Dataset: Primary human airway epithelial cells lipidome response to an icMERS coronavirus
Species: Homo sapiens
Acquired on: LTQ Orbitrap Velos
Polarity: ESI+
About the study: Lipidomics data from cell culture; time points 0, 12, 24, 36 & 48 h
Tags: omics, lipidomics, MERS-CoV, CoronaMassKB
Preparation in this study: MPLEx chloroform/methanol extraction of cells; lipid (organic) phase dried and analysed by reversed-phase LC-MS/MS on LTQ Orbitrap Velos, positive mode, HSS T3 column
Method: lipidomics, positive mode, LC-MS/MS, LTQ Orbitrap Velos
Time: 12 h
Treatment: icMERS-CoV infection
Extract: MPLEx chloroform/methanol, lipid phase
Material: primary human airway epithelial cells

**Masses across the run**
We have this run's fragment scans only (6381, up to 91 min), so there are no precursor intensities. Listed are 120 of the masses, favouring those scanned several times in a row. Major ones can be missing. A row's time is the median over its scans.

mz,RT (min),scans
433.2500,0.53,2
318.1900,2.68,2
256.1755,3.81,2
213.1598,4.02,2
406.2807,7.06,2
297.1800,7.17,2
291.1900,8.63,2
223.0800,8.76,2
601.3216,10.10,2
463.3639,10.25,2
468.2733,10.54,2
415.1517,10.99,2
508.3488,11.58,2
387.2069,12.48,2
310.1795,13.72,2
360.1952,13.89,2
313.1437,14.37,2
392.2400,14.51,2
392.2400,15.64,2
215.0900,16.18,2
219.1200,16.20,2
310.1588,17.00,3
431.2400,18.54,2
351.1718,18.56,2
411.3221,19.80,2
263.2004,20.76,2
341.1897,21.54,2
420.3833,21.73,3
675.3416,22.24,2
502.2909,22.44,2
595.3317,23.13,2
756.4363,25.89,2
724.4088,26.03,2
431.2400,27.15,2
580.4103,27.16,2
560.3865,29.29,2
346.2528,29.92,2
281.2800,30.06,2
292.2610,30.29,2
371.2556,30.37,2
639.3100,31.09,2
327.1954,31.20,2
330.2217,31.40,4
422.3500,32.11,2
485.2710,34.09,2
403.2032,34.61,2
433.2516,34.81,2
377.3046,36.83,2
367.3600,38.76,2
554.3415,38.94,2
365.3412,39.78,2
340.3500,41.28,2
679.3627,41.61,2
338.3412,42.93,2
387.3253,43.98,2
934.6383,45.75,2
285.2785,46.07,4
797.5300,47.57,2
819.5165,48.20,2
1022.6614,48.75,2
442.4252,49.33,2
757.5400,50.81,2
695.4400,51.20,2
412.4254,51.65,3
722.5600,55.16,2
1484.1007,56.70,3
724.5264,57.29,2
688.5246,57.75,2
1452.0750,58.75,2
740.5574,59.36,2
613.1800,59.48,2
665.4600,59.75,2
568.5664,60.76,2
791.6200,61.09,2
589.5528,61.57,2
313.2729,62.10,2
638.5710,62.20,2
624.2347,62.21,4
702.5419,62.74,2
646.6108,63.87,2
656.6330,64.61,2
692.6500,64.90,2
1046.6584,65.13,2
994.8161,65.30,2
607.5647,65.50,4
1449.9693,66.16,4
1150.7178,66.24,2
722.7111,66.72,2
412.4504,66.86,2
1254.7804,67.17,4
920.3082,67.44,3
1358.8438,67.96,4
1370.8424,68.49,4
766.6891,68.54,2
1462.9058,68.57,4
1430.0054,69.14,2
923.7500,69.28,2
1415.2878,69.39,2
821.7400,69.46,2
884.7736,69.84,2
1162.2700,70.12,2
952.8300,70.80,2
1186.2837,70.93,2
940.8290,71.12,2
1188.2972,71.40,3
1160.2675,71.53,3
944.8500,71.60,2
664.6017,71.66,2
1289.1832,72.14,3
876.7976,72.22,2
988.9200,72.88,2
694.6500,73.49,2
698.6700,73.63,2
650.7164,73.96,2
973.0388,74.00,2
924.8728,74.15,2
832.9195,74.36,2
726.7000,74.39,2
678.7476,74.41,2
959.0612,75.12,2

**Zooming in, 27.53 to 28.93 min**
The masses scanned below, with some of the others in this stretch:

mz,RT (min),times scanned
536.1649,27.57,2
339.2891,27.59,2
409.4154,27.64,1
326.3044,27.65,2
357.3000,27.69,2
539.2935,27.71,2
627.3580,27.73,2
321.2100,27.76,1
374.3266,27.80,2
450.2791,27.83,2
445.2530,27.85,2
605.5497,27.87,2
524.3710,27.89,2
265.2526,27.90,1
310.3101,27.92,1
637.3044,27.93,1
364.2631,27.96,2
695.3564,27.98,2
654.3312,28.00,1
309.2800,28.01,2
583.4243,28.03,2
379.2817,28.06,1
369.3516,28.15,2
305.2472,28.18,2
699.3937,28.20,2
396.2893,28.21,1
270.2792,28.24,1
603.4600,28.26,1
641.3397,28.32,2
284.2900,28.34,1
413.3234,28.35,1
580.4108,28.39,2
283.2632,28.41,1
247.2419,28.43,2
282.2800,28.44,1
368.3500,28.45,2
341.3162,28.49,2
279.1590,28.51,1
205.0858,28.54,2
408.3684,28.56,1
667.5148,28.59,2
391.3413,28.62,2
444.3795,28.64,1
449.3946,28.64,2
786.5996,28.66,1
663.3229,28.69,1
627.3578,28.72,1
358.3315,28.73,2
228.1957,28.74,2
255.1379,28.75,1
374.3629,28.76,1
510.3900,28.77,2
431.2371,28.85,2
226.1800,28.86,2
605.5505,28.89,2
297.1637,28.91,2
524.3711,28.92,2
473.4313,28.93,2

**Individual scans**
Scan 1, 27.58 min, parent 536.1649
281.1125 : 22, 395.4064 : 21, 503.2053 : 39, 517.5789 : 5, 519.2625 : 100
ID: Likely siloxane background ion. A better scan would help confirm this.

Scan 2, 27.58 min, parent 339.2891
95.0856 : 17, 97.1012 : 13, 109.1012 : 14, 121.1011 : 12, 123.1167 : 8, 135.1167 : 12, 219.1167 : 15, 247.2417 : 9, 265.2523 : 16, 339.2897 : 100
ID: Ion C21H39O3+, likely [M+H-H2O]+ of C21H40O4; structure open. Likely class: Glycerolipids.
Peak assignments:
- 95.0856: C7H11+
- 97.1012: C7H13+
- 109.1012: C8H13+
- 121.1011: C9H13+
- 123.1167: C9H15+
- 135.1167: C10H15+
- 247.2417: C18H31+ (loss of C3H8O3)
- 265.2523: C18H33O+ (loss of C3H6O2)
- 339.2897: precursor

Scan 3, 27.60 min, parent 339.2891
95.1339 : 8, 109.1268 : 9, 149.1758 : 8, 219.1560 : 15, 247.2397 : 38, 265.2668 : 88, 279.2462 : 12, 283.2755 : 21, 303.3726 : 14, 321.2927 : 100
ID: Composition C21H39O3+; not identified further. A better scan would help confirm this. Some main peaks are unassigned, so the spectrum may be mixed.

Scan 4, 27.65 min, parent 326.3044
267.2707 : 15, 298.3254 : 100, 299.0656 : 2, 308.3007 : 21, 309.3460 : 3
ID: Ion formula probably C20H40NO2+. Some main peaks are unassigned, so the spectrum may be mixed.

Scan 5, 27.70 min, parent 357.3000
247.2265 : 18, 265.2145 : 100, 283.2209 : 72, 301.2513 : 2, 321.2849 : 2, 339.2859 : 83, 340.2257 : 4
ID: Composition C21H41O4+; not identified further. A better scan would help confirm this. Some main peaks are unassigned, so the spectrum may be mixed.

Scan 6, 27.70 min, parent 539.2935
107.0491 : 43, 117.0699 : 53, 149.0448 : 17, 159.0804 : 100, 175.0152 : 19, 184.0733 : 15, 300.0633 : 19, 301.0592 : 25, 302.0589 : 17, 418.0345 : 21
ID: Small ions: 117.0699 C9H9+. No confident formula. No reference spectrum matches.

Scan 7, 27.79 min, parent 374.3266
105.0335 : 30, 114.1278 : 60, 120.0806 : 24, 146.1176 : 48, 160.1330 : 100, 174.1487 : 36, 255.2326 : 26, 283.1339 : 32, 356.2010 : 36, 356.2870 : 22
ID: Ion formula probably C21H44NO4+.
Peak assignments:
- 105.0335: C7H5O+
- 114.1278: C7H16N+
- 120.0806: C8H10N+
- 146.1176: C7H16NO2+
- 160.1330: C8H18NO2+
- 174.1487: C9H20NO2+
- 255.2326: C16H31O2+

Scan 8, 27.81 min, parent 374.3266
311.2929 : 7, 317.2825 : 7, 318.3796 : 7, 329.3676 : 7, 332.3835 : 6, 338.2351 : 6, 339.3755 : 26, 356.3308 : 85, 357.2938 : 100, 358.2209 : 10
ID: Ion formula probably C21H44NO4+. A better scan would help confirm this. Some main peaks are unassigned, so the spectrum may be mixed.

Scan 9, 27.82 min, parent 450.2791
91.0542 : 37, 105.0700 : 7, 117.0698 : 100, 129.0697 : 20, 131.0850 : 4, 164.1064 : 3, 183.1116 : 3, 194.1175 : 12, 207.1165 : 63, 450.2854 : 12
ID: Small ions: 129.0697 C10H9+, 117.0698 C9H9+, 105.0700 C8H9+, 91.0542 C7H7+. No confident formula. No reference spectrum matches.

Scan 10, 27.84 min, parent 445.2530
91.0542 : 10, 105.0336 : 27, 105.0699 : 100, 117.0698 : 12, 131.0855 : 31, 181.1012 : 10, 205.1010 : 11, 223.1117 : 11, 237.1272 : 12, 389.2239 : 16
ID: Small ions: 131.0855 C10H11+, 117.0698 C9H9+, 105.0699 C8H9+, 91.0542 C7H7+. Tentative formulas, best first: C21H37N2O8+, score 0.24. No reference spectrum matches.

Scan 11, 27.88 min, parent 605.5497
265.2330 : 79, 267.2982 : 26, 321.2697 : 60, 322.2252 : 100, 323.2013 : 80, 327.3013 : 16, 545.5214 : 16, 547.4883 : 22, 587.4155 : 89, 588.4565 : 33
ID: Composition C39H73O4+; not identified further. A better scan would help confirm this.

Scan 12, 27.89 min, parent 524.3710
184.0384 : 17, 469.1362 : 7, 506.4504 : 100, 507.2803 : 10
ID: Ion formula probably C26H55NO7P+. Some main peaks are unassigned, so the spectrum may be mixed.

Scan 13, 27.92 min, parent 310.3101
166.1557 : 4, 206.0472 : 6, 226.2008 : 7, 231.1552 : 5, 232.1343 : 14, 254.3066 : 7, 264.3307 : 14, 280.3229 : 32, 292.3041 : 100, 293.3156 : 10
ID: Ion formula probably C20H40NO+. A better scan would help confirm this.

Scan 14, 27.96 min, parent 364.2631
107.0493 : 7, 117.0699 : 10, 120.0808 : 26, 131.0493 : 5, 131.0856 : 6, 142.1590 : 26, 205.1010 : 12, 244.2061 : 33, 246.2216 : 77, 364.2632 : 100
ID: Ion formula probably C25H34NO+.
Peak assignments:
- 107.0493: C7H7O+
- 117.0699: C9H9+
- 120.0808: C8H10N+
- 131.0493: C9H7O+
- 131.0856: C10H11+
- 142.1590: C9H20N+
- 205.1010: C16H13+
- 244.2061: C17H26N+
- 246.2216: C17H28N+
- 364.2632: precursor

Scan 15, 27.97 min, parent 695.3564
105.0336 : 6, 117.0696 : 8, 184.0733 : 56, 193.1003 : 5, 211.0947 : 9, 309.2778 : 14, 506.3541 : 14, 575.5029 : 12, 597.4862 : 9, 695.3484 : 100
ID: Small ions: 117.0696 C9H9+. No confident formula. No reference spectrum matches.

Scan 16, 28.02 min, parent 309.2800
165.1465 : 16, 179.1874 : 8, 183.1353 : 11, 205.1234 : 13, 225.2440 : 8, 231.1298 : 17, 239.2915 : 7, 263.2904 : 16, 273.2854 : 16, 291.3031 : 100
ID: Composition C20H37O2+; not identified further. A better scan would help confirm this. Some main peaks are unassigned, so the spectrum may be mixed.

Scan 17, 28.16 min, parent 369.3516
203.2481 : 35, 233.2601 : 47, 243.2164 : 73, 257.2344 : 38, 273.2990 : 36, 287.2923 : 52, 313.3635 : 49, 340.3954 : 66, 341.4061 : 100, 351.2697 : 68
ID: Ion formula probably C27H45+. A better scan would help confirm this. Some main peaks are unassigned, so the spectrum may be mixed.

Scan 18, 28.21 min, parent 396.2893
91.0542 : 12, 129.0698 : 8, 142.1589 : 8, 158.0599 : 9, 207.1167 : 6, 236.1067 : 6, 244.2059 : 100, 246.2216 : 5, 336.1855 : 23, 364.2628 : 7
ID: Ion C26H38NO2+, likely [M+H]+ of C26H37NO2; structure open.
Peak assignments:
- 91.0542: C7H7+
- 129.0698: C10H9+
- 142.1589: C9H20N+
- 158.0599: C10H8NO+
- 207.1167: C16H15+
- 244.2059: C17H26N+
- 246.2216: C17H28N+
- 364.2628: C25H34NO+ (loss of CH4O)

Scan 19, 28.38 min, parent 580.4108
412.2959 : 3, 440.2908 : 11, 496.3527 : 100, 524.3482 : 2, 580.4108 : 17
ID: Ion formula probably C35H54N3O4+.
Peak assignments:
- 440.2908: C26H38N3O3+
- 496.3527: C30H46N3O3+ (loss of C5H8O)
- 580.4108: precursor

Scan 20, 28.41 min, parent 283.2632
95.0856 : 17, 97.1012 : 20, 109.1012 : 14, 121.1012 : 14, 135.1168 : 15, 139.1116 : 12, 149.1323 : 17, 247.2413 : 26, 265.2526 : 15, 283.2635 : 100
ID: Ion C18H35O2+, likely [M+H]+ of C18H34O2; structure open.
Peak assignments:
- 95.0856: C7H11+
- 97.1012: C7H13+
- 109.1012: C8H13+
- 121.1012: C9H13+
- 135.1168: C10H15+
- 139.1116: C9H15O+
- 149.1323: C11H17+
- 247.2413: C18H31+ (loss of 2 H2O)
- 265.2526: C18H33O+ (loss of H2O)
- 283.2635: precursor

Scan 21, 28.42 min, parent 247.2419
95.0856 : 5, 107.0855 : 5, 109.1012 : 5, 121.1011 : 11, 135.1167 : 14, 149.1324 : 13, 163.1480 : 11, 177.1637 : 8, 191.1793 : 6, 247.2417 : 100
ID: Elutes with scan 20, and the two masses fit one molecule, C18H34O2, as [M+H]+ there and [M+H-2H2O]+ here. The ion is then C18H31+.
Peak assignments:
- 95.0856: C7H11+
- 107.0855: C8H11+
- 109.1012: C8H13+
- 121.1011: C9H13+
- 135.1167: C10H15+
- 149.1324: C11H17+ (loss of C7H14)
- 163.1480: C12H19+ (loss of C6H12)
- 177.1637: C13H21+ (loss of C5H10)
- 191.1793: C14H23+ (loss of C4H8)
- 247.2417: precursor

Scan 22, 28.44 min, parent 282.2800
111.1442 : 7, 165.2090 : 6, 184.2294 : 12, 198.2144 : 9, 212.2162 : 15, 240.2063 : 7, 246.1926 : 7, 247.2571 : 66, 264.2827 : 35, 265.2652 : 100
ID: Composition C18H36NO+; not identified further. A better scan would help confirm this. Some main peaks are unassigned, so the spectrum may be mixed.

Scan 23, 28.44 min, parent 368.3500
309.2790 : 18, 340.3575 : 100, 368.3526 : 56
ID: Ion formula probably C23H46NO2+.
Peak assignments:
- 309.2790: C20H37O2+ (loss of C3H9N)
- 340.3575: C22H46NO+ (loss of CO)
- 368.3526: precursor

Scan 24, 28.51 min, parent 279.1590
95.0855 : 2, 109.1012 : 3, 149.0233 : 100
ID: Ion C16H23O4+, likely [M+H]+ of C16H22O4; structure open. Likely class: Benzene and substituted derivatives.
Peak assignments:
- 149.0233: C8H5O3+

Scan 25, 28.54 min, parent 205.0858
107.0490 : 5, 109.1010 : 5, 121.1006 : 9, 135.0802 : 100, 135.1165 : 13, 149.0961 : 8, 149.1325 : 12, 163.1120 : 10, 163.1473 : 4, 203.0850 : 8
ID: Composition C12H13O3+; not identified further.
Peak assignments:
- 107.0490: C7H7O+ (loss of C5H6O2)
- 121.1006: C9H13+ (loss of C3O3)
- 135.0802: C9H11O+ (loss of C3H2O2)
- 149.0961: C10H13O+ (loss of C2O2)

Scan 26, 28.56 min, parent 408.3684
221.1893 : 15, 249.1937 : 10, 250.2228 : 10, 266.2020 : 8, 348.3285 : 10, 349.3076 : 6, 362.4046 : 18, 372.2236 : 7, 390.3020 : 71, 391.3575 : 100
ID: Ion formula probably C22H50NO5+. This ion alone may not settle the call. Some main peaks are unassigned, so the spectrum may be mixed.

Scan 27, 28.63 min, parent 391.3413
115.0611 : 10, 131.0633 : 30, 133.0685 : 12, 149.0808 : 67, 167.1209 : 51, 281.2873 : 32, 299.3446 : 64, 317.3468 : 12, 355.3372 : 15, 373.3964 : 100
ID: Composition C22H47O5+; not identified further. A better scan would help confirm this. Some main peaks are unassigned, so the spectrum may be mixed.

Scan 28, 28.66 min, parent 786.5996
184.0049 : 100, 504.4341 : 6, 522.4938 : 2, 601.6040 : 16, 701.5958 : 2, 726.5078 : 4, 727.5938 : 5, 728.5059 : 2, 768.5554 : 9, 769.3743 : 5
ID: Ion formula probably C44H85NO8P+. Some main peaks are unassigned, so the spectrum may be mixed.

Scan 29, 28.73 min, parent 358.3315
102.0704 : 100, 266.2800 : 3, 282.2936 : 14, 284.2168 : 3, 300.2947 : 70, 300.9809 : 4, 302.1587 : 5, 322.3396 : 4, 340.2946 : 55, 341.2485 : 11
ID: Composition C21H44NO3+; not identified further. A better scan would help confirm this. Some main peaks are unassigned, so the spectrum may be mixed.

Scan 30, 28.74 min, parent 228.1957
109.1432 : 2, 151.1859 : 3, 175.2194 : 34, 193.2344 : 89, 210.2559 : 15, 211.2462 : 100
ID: Composition C13H26NO2+; not identified further. A better scan would help confirm this. Some main peaks are unassigned, so the spectrum may be mixed.

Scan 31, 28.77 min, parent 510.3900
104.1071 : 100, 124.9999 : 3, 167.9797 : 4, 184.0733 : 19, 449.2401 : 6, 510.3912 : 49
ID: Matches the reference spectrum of LPC O-18:0: C26H56NO6P, ion [M+H]+. Compound class: ether lysophosphatidylcholine.
Peak assignments:
- 104.1071: C5H14NO+
- 124.9999: C2H6O4P+
- 184.0733: C5H15NO4P+
- 510.3912: precursor

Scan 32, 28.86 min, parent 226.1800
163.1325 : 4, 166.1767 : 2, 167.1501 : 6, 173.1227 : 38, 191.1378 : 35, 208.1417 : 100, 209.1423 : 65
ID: Composition C13H24NO2+; not identified further. A better scan would help confirm this. Some main peaks are unassigned, so the spectrum may be mixed.

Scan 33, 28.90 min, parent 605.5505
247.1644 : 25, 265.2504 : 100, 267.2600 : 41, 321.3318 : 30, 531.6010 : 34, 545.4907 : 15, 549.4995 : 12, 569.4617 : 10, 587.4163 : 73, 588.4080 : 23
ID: Ion formula probably C39H73O4+.

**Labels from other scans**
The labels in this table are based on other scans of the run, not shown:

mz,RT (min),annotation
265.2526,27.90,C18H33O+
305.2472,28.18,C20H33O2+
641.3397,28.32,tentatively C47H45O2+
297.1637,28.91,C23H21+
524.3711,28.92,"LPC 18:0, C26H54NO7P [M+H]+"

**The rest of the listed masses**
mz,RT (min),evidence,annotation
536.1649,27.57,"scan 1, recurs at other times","probably a siloxane background ion (perhaps background, or a peak's tail)"
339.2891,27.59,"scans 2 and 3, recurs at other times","probably C21H40O4 [M+H-H2O]+ (perhaps background, or a peak's tail)"
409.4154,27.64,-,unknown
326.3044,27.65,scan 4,tentatively C20H40NO2+ (the spectrum may be mixed)
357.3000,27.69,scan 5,probably C21H41O4+ (the spectrum may be mixed)
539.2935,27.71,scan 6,unknown
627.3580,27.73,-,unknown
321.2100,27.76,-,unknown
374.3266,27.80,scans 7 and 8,tentatively C21H44NO4+
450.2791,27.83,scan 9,unknown
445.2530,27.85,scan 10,unknown
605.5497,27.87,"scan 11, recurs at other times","probably C39H73O4+ (perhaps background, or a peak's tail)"
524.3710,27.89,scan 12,tentatively C26H55NO7P+ (the spectrum may be mixed)
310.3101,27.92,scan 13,tentatively C20H40NO+
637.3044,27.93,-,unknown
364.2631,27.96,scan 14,tentatively C25H34NO+
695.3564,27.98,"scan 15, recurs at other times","unknown (perhaps background, or a peak's tail)"
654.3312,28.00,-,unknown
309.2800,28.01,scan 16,probably C20H37O2+ (the spectrum may be mixed)
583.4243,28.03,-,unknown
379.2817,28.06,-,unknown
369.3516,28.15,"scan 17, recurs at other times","tentatively C27H45+ (the spectrum may be mixed) (perhaps background, or a peak's tail)"
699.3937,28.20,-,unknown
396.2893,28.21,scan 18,probably C26H37NO2 [M+H]+
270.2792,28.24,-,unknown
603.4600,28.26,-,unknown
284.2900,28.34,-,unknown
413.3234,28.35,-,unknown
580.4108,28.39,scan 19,tentatively C35H54N3O4+
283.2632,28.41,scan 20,probably C18H34O2 [M+H]+
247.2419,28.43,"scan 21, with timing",probably [M+H-2H2O]+ of the molecule that gives 283.2632 (C18H34O2)
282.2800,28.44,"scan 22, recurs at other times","probably C18H36NO+ (the spectrum may be mixed) (perhaps background, or a peak's tail)"
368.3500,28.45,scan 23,tentatively C23H46NO2+
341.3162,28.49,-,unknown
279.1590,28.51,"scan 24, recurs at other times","probably C16H22O4 [M+H]+ (perhaps background, or a peak's tail)"
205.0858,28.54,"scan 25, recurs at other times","C12H13O3+ (perhaps background, or a peak's tail)"
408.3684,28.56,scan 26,tentatively C22H50NO5+ (the spectrum may be mixed)
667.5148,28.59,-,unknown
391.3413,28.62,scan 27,probably C22H47O5+ (the spectrum may be mixed)
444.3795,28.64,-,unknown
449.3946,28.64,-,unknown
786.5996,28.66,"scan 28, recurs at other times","tentatively C44H85NO8P+ (the spectrum may be mixed) (perhaps background, or a peak's tail)"
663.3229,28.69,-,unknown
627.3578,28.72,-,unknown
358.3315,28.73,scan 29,probably C21H44NO3+ (the spectrum may be mixed)
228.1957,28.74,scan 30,probably C13H26NO2+ (the spectrum may be mixed)
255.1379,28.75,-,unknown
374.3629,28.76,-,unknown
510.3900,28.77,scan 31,"putatively LPC O-18:0, C26H56NO6P [M+H]+"
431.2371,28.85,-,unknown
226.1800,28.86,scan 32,probably C13H24NO2+ (the spectrum may be mixed)
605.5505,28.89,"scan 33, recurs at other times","tentatively C39H73O4+ (perhaps background, or a peak's tail)"
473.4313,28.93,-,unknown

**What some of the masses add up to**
- At 28.41 min, 2 masses probably come from one molecule, C18H34O2: 283.2632 [M+H]+ and 247.2419 [M+H-2H2O]+.